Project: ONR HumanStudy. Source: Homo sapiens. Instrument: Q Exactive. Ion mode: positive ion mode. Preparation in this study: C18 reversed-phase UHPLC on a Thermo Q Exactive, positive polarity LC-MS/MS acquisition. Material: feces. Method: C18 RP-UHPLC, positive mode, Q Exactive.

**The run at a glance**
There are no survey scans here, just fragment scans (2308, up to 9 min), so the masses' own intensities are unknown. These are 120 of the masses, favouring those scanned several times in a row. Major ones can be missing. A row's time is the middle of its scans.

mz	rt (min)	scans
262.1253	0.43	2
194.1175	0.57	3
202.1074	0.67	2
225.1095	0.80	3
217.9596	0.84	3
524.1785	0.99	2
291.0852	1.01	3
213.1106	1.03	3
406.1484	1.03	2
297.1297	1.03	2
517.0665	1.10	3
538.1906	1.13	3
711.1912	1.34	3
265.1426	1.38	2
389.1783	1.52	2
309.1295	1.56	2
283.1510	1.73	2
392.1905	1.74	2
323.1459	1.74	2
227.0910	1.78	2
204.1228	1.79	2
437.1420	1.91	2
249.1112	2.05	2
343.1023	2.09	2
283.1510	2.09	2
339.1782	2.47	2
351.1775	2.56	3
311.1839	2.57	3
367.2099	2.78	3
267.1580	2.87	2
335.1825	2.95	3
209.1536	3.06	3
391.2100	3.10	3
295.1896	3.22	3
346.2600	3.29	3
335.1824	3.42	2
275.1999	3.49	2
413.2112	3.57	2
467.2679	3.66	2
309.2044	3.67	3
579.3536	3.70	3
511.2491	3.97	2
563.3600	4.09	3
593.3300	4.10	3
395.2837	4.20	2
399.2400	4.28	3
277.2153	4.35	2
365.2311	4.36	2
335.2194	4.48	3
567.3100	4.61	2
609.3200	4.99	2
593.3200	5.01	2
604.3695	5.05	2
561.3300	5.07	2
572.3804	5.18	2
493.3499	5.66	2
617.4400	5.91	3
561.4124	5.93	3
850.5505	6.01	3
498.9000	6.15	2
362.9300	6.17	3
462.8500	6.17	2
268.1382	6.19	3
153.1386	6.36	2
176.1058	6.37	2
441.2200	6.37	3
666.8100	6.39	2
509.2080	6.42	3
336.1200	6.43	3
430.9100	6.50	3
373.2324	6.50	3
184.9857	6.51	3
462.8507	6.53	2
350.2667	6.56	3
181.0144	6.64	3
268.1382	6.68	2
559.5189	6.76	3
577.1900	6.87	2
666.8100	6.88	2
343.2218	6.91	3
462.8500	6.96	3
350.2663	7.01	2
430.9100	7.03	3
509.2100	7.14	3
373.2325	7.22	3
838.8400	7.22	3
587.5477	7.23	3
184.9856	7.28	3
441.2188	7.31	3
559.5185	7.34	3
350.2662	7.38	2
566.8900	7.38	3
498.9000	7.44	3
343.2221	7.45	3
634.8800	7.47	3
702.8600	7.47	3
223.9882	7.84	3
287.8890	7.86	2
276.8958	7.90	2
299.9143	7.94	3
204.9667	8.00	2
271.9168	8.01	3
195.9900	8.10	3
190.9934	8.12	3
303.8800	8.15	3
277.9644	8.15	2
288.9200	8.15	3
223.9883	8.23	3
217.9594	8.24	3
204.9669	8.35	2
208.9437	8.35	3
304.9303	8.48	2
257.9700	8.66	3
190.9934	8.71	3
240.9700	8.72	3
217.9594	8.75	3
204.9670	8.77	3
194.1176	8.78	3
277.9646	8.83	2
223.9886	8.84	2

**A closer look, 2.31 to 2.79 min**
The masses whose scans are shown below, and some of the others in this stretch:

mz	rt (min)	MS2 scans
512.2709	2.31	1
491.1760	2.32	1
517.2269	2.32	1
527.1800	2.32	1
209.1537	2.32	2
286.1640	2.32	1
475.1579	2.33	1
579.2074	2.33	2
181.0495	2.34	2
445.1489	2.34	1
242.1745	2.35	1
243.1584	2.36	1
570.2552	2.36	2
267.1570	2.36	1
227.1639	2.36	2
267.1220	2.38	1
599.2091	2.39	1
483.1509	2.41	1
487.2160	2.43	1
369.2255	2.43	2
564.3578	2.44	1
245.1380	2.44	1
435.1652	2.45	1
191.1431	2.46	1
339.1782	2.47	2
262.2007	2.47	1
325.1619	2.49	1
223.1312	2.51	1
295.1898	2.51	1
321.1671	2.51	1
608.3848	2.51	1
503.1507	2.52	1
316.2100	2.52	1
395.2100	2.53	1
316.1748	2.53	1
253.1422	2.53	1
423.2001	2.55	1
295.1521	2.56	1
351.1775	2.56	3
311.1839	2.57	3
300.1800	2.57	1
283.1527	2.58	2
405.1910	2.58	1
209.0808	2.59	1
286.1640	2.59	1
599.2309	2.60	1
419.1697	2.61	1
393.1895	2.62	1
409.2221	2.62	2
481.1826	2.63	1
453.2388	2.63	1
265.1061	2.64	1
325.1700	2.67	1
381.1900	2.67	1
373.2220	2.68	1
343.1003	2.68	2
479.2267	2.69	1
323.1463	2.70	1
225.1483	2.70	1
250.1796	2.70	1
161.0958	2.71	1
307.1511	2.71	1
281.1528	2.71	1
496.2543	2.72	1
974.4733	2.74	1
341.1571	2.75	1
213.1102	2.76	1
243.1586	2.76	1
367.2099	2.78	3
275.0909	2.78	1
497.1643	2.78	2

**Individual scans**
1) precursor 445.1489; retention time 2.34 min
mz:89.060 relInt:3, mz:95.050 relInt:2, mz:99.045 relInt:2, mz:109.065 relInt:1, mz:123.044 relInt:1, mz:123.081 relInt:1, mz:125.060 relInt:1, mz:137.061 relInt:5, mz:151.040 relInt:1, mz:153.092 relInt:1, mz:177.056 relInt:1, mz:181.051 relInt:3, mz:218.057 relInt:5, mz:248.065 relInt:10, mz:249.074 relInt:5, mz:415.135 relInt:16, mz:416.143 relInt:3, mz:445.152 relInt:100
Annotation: Fragments with one fitting formula: 137.061 C8H9O2+, 109.065 C7H9O+, 99.045 C5H7O2+, 95.050 C6H7O+, 89.060 C4H9O2+.

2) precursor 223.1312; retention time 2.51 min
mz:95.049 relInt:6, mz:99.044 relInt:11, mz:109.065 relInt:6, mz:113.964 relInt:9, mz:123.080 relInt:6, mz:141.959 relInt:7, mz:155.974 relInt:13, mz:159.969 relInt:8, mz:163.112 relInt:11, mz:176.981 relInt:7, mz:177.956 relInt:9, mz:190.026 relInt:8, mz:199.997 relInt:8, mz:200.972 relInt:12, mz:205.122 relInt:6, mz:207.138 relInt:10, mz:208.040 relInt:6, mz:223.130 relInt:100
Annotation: Reads as inorganic or metal-containing ion. This scan alone may not settle the call.

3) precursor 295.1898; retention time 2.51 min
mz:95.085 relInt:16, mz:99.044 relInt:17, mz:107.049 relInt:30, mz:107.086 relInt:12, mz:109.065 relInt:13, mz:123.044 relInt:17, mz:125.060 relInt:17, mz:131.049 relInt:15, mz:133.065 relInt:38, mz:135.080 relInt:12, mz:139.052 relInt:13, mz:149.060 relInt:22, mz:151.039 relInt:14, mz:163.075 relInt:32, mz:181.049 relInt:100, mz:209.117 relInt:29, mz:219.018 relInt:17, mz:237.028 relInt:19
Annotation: C17H27O4+; most likely C17H26O4 as [M+H]+. No structure assigned.
Candidates for C17H26O4 [M+H]+, with the chance of each:
- 6-Gingerol, CCCCCC(O)CC(=O)CCc1ccc(O)c(OC)c1 (0.14)
- other (0.86)

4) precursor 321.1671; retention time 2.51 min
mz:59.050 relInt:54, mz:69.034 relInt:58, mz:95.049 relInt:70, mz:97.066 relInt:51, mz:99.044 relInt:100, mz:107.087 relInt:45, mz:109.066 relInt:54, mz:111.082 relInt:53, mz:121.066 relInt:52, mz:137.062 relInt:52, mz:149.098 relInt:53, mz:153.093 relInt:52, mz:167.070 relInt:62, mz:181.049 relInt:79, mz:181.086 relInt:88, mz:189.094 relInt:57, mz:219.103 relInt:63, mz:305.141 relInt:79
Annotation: Fragments with one fitting formula: 109.066 C7H9O+, 97.066 C6H9O+, 69.034 C4H5O+, 59.050 C3H7O+.

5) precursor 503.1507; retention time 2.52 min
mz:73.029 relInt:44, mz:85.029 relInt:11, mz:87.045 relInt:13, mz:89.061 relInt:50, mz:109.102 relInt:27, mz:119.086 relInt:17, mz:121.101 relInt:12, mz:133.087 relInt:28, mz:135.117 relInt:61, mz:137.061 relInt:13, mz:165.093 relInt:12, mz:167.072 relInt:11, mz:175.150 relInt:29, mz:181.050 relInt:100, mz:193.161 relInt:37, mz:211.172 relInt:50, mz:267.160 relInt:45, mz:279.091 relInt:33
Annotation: C23H28NaO11+; most likely C23H28O11 as [M+Na]+. No structure assigned. Another ion of the same compound would help confirm this.

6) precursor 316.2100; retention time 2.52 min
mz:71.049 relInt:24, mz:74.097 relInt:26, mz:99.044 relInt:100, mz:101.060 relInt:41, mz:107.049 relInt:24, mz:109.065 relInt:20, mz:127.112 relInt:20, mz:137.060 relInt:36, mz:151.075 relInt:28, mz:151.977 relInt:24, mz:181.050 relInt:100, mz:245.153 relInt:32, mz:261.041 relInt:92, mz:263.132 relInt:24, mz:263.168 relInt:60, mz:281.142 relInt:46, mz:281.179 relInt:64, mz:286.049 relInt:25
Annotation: Fragments with one fitting formula: 74.097 C4H12N+.

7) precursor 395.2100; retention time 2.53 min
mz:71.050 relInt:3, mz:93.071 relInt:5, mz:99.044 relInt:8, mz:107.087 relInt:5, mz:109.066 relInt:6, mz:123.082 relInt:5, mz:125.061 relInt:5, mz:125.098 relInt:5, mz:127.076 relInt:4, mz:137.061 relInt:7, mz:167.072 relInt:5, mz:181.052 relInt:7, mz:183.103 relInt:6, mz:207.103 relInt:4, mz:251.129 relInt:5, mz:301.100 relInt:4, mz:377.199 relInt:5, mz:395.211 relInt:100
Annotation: Neutral losses: H2O to 377.199. Fragments with one fitting formula: 109.066 C7H9O+, 93.071 C7H9+, 71.050 C4H7O+.

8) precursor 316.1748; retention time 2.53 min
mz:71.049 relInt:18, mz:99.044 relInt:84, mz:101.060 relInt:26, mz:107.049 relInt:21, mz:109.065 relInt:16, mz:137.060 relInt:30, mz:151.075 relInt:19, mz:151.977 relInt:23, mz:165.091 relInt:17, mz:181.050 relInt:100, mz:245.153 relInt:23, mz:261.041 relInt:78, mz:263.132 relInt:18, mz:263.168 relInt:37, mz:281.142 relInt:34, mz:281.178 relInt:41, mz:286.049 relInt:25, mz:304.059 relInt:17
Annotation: C15H26NO6+; most likely C15H22O6 as [M+NH4]+. No structure assigned.

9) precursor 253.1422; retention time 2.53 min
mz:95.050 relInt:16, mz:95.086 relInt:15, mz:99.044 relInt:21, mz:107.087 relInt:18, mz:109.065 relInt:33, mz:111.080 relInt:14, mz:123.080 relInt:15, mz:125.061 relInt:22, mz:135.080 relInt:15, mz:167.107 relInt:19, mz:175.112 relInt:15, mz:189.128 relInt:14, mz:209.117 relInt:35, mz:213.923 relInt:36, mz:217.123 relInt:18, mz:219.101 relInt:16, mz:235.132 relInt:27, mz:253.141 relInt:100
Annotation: Neutral losses: H2O to 235.132. Fragments with one fitting formula: 95.086 C7H11+.

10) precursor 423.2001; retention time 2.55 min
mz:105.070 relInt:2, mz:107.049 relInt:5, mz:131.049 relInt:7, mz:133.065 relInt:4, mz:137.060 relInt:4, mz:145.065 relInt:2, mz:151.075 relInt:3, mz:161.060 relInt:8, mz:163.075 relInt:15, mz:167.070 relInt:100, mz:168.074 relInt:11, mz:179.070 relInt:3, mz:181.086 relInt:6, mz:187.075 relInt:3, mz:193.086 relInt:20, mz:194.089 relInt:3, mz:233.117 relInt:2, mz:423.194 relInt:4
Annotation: Tentatively 5,5'-Dimethoxysecoisolariciresinol, COc1cc(CC(CO)C(CO)Cc2cc(OC)c(O)c(OC)c2)cc(OC)c1O (C22H30O8, [M+H]+). Likely class: Dibenzylbutane lignans.
Candidates for C22H30O8 [M+H]+, with the chance of each:
- 5,5'-Dimethoxysecoisolariciresinol, COc1cc(CC(CO)C(CO)Cc2cc(OC)c(O)c(OC)c2)cc(OC)c1O (0.56)
- COc1cc(CC(O)C(O)CC(O)CCc2cc(OC)c(O)c(OC)c2)ccc1O (0.04)
- other (0.40)

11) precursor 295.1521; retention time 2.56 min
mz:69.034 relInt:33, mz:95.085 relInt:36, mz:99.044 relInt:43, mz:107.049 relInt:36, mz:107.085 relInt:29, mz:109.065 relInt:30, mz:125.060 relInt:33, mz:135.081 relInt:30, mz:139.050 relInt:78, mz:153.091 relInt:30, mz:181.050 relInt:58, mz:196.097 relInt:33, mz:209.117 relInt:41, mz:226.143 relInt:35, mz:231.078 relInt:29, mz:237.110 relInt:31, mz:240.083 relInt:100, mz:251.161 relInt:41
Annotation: Fragments with one fitting formula: 107.085 C8H11+, 95.085 C7H11+.

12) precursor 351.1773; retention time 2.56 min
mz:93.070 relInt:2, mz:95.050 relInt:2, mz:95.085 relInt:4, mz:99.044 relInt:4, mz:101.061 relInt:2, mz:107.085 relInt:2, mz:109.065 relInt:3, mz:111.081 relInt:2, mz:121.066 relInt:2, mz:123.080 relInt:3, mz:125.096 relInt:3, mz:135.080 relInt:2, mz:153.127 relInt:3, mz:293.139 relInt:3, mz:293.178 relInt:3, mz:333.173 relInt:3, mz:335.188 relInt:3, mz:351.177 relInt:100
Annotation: C19H27O6+; most likely C19H26O6 as [M+H]+. No structure assigned.

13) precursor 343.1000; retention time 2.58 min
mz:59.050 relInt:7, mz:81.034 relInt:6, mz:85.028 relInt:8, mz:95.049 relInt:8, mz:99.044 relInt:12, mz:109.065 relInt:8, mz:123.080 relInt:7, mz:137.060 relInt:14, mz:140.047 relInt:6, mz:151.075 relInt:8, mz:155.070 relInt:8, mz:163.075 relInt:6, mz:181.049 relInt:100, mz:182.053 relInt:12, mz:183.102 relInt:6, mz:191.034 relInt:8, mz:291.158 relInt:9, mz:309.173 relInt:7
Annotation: Composition C15H19O9+; not identified further.

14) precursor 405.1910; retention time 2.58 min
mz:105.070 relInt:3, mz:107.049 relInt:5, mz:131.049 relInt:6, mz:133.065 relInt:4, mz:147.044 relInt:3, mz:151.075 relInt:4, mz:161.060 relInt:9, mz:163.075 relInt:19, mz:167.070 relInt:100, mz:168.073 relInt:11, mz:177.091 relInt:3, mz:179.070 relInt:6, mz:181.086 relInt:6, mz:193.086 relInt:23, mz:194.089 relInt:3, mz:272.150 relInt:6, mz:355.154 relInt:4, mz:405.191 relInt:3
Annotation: Appears at about the same time as scan 10, and the two masses fit one molecule, C22H30O8, as [M+H]+ there and [M+H-H2O]+ here. So this ion is probably C22H29O7+.

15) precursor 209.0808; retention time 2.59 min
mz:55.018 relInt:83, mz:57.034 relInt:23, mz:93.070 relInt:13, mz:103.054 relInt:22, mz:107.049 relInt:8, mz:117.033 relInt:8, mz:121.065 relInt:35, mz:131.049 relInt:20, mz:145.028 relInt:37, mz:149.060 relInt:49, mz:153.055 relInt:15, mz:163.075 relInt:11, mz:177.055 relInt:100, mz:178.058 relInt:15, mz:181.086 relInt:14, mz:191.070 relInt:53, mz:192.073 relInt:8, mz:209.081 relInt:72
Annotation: [M+H]+ of C11H12O4. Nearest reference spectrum Sinapaldehyde, C(=CC=O)c1cc(OC)c(O)c(OC)c1; the fit is partial, so an isomer is as likely. Class: Phenols.

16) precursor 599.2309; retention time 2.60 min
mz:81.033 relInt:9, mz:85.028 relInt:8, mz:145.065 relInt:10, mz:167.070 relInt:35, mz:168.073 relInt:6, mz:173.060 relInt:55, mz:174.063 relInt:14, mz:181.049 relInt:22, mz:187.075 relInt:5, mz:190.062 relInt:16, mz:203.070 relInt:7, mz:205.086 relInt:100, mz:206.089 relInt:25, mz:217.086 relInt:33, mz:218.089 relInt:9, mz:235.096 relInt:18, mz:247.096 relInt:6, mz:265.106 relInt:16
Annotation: C28H39O14+; most likely C28H38O14 as [M+H]+. No structure assigned. Another ion of the same compound would help confirm this.

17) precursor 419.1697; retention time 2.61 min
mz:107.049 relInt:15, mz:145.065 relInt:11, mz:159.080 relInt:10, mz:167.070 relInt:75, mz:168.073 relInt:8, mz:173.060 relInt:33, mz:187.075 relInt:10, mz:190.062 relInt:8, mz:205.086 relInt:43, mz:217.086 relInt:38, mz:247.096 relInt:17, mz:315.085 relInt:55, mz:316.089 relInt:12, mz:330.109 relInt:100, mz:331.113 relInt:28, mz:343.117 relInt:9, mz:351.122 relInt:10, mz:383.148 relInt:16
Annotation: Level 3: C22H26O8 | [M+H]+ | syringaresinol or isomer | COc1cc(C2OCC3C(c4cc(OC)c(O)c(OC)c4)OCC23)cc(OC)c1O

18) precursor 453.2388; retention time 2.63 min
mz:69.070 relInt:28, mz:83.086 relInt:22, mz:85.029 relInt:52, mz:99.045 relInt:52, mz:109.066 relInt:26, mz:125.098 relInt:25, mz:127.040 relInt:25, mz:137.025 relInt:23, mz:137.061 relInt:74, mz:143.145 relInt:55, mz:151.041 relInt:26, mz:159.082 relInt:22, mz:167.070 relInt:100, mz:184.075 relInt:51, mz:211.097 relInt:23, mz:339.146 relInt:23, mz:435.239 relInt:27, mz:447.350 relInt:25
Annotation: Fragments with one fitting formula: 109.066 C7H9O+, 99.045 C5H7O2+, 85.029 C4H5O2+, 83.086 C6H11+, 69.070 C5H9+.

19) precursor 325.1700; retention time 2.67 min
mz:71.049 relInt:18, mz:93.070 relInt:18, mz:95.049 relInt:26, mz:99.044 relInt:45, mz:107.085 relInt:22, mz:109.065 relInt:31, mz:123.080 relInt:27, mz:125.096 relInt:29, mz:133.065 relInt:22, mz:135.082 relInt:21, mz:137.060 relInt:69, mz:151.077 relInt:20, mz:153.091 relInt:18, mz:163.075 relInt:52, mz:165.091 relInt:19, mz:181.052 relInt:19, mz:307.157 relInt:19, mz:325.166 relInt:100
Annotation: Fragments with one fitting formula: 107.085 C8H11+, 93.070 C7H9+.

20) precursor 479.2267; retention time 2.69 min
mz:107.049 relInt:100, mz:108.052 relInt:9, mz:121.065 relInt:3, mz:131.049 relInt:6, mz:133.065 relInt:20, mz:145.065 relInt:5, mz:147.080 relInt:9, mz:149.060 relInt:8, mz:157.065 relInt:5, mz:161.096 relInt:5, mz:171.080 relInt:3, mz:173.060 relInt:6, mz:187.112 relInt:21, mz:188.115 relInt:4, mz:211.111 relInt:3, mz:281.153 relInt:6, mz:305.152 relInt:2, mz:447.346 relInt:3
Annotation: [M+H]+ of C25H34O9; a weak lead is OCC1OC(OC(CCc2ccc(O)cc2)CC(O)CCc2ccc(O)cc2)C(O)C(O)C1O or something close to it.

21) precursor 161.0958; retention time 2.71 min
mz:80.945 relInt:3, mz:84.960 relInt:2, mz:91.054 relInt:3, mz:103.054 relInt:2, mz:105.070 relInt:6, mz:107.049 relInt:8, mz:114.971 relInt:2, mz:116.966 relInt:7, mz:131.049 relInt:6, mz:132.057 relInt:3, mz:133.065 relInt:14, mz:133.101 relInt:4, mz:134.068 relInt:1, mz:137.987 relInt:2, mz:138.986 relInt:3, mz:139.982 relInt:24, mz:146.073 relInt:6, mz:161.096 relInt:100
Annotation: C11H13O+; most likely C11H12O as [M+H]+. No structure assigned.

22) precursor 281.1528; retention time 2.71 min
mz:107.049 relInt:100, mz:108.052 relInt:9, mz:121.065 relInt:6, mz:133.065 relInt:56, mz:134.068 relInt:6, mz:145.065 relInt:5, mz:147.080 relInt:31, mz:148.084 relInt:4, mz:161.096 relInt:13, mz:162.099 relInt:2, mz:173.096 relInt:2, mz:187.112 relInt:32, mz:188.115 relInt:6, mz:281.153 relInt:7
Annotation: Composition C19H21O2+; not identified further.

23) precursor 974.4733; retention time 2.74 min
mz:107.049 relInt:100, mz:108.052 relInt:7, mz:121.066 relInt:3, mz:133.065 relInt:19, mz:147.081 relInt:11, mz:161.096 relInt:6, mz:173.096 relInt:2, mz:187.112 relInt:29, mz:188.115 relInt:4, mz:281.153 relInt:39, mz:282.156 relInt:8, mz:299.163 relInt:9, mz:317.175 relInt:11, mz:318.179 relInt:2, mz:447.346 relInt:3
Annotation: Comes out with scan 20, and together they fit one molecule, C25H34O9, as [M+H]+ there and [2M+NH4]+ here. [2M+NH4]+ of C25H34O9; a weak lead is OCC1OC(OC(CCc2ccc(O)cc2)CC(O)CCc2ccc(O)cc2)C(O)C(O)C1O or something close to it. Another ion of the same compound would help confirm this.

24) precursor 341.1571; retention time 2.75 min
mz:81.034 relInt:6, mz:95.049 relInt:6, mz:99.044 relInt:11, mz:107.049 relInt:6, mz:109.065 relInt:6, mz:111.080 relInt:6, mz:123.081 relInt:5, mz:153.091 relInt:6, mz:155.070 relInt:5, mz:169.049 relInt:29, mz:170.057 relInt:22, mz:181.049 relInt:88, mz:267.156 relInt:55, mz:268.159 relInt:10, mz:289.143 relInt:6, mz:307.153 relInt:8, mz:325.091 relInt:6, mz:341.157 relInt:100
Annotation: Ion formula probably C15H26NaO7+. The call may need more than this one scan.

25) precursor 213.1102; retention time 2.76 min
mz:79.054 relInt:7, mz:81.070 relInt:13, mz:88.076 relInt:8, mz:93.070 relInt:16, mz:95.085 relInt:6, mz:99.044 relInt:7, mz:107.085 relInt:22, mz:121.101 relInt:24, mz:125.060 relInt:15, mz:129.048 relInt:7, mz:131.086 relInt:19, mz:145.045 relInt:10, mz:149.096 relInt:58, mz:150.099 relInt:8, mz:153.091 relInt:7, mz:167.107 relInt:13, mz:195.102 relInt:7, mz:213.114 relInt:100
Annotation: Composition C11H17O4+; not identified further.

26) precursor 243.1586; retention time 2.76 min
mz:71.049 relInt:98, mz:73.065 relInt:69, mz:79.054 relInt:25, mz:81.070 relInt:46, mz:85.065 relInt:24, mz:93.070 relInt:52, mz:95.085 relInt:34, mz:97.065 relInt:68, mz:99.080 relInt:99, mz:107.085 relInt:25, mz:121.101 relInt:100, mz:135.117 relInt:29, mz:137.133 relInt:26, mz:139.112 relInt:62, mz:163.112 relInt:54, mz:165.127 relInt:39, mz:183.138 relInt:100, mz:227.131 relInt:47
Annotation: C13H23O4+; most likely C13H22O4 as [M+H]+. No structure assigned.

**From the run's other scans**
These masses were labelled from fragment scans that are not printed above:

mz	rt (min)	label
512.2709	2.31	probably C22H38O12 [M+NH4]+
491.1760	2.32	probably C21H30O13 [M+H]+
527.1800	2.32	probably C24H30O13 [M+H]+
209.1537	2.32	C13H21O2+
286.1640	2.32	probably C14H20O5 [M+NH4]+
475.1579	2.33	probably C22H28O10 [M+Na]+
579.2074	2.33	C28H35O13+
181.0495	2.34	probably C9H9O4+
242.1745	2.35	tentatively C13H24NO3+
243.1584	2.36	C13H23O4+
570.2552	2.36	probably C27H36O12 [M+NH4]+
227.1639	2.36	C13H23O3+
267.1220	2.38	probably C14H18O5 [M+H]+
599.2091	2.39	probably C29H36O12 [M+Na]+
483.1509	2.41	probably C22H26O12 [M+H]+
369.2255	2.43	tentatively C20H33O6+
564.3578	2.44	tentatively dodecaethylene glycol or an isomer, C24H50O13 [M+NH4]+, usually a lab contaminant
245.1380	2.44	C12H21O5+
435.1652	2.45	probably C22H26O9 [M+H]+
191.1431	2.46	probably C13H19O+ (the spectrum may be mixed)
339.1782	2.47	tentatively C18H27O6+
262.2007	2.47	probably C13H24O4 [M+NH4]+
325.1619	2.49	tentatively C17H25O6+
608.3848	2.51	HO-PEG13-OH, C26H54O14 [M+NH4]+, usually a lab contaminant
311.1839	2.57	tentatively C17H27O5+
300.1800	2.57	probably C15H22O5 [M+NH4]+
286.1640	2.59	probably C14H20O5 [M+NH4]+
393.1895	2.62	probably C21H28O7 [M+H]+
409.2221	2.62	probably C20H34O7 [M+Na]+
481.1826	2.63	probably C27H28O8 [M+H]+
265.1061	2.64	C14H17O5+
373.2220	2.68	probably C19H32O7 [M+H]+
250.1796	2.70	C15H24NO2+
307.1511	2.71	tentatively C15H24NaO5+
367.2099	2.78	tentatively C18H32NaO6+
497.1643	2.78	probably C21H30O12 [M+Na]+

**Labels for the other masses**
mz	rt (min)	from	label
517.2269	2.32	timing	probably [M+Na]+ of the molecule that gives 512.2709 (C22H38O12)
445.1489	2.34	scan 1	no label
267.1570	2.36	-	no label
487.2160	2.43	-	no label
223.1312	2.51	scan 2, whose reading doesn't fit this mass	no label
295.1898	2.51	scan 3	probably C17H26O4 [M+H]+
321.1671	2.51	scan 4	no label
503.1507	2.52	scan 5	probably C23H28O11 [M+Na]+
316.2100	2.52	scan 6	no label
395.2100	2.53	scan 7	no label
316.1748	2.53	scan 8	probably C15H22O6 [M+NH4]+
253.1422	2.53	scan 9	no label
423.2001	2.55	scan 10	tentatively 5,5'-Dimethoxysecoisolariciresinol, C22H30O8 [M+H]+
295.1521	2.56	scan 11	no label
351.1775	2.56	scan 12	probably C19H26O6 [M+H]+
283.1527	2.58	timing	probably [M+H]+ of the molecule that gives 300.1800 (C15H22O5)
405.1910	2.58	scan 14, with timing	probably [M+H-H2O]+ of the molecule that gives 423.2001 (tentatively 5,5'-Dimethoxysecoisolariciresinol)
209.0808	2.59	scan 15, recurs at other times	tentatively Sinapaldehyde or an isomer, C11H12O4 [M+H]+ (perhaps background, or a peak's tail)
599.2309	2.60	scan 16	probably C28H38O14 [M+H]+
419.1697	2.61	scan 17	tentatively syringaresinol or an isomer, C22H26O8 [M+H]+
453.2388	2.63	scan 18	no label
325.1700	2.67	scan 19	no label
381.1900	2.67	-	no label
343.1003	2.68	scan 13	C15H19O9+
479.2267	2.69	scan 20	tentatively OCC1OC(OC(CCc2ccc(O)cc2)CC(O)CCc2ccc(O)cc2)C(O)C(O)C1O or an isomer, C25H34O9 [M+H]+
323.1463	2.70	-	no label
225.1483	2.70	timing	probably [M+H-H2O]+ of the molecule that gives 243.1586 (C13H22O4)
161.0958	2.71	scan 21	probably C11H12O [M+H]+
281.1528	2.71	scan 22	C19H21O2+
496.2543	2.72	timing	probably [M+NH4]+ of the molecule that gives 479.2267 (C25H34O9)
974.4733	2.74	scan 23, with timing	probably [2M+NH4]+ of the molecule that gives 479.2267 (C25H34O9)
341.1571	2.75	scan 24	tentatively C15H26NaO7+
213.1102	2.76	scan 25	C11H17O4+
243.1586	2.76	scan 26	probably C13H22O4 [M+H]+
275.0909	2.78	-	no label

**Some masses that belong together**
- At 2.31 min, 2 masses probably come from one molecule, C22H38O12: 512.2709 [M+NH4]+ and 517.2269 [M+Na]+.
- At 2.55 min, 2 masses probably come from one molecule, tentatively 5,5'-Dimethoxysecoisolariciresinol (C22H30O8): 423.2001 [M+H]+ and 405.1910 [M+H-H2O]+.
- At 2.57 min, 2 masses probably come from one molecule, C15H22O5: 300.1800 [M+NH4]+ and 283.1527 [M+H]+.
- At 2.69 min, 3 masses probably come from one molecule, tentatively OCC1OC(OC(CCc2ccc(O)cc2)CC(O)CCc2ccc(O)cc2)C(O)C(O)C1O or an isomer (C25H34O9): 479.2267 [M+H]+, 496.2543 [M+NH4]+ and 974.4733 [2M+NH4]+.
- At 2.76 min, 2 masses probably come from one molecule, C13H22O4: 243.1586 [M+H]+ and 225.1483 [M+H-H2O]+.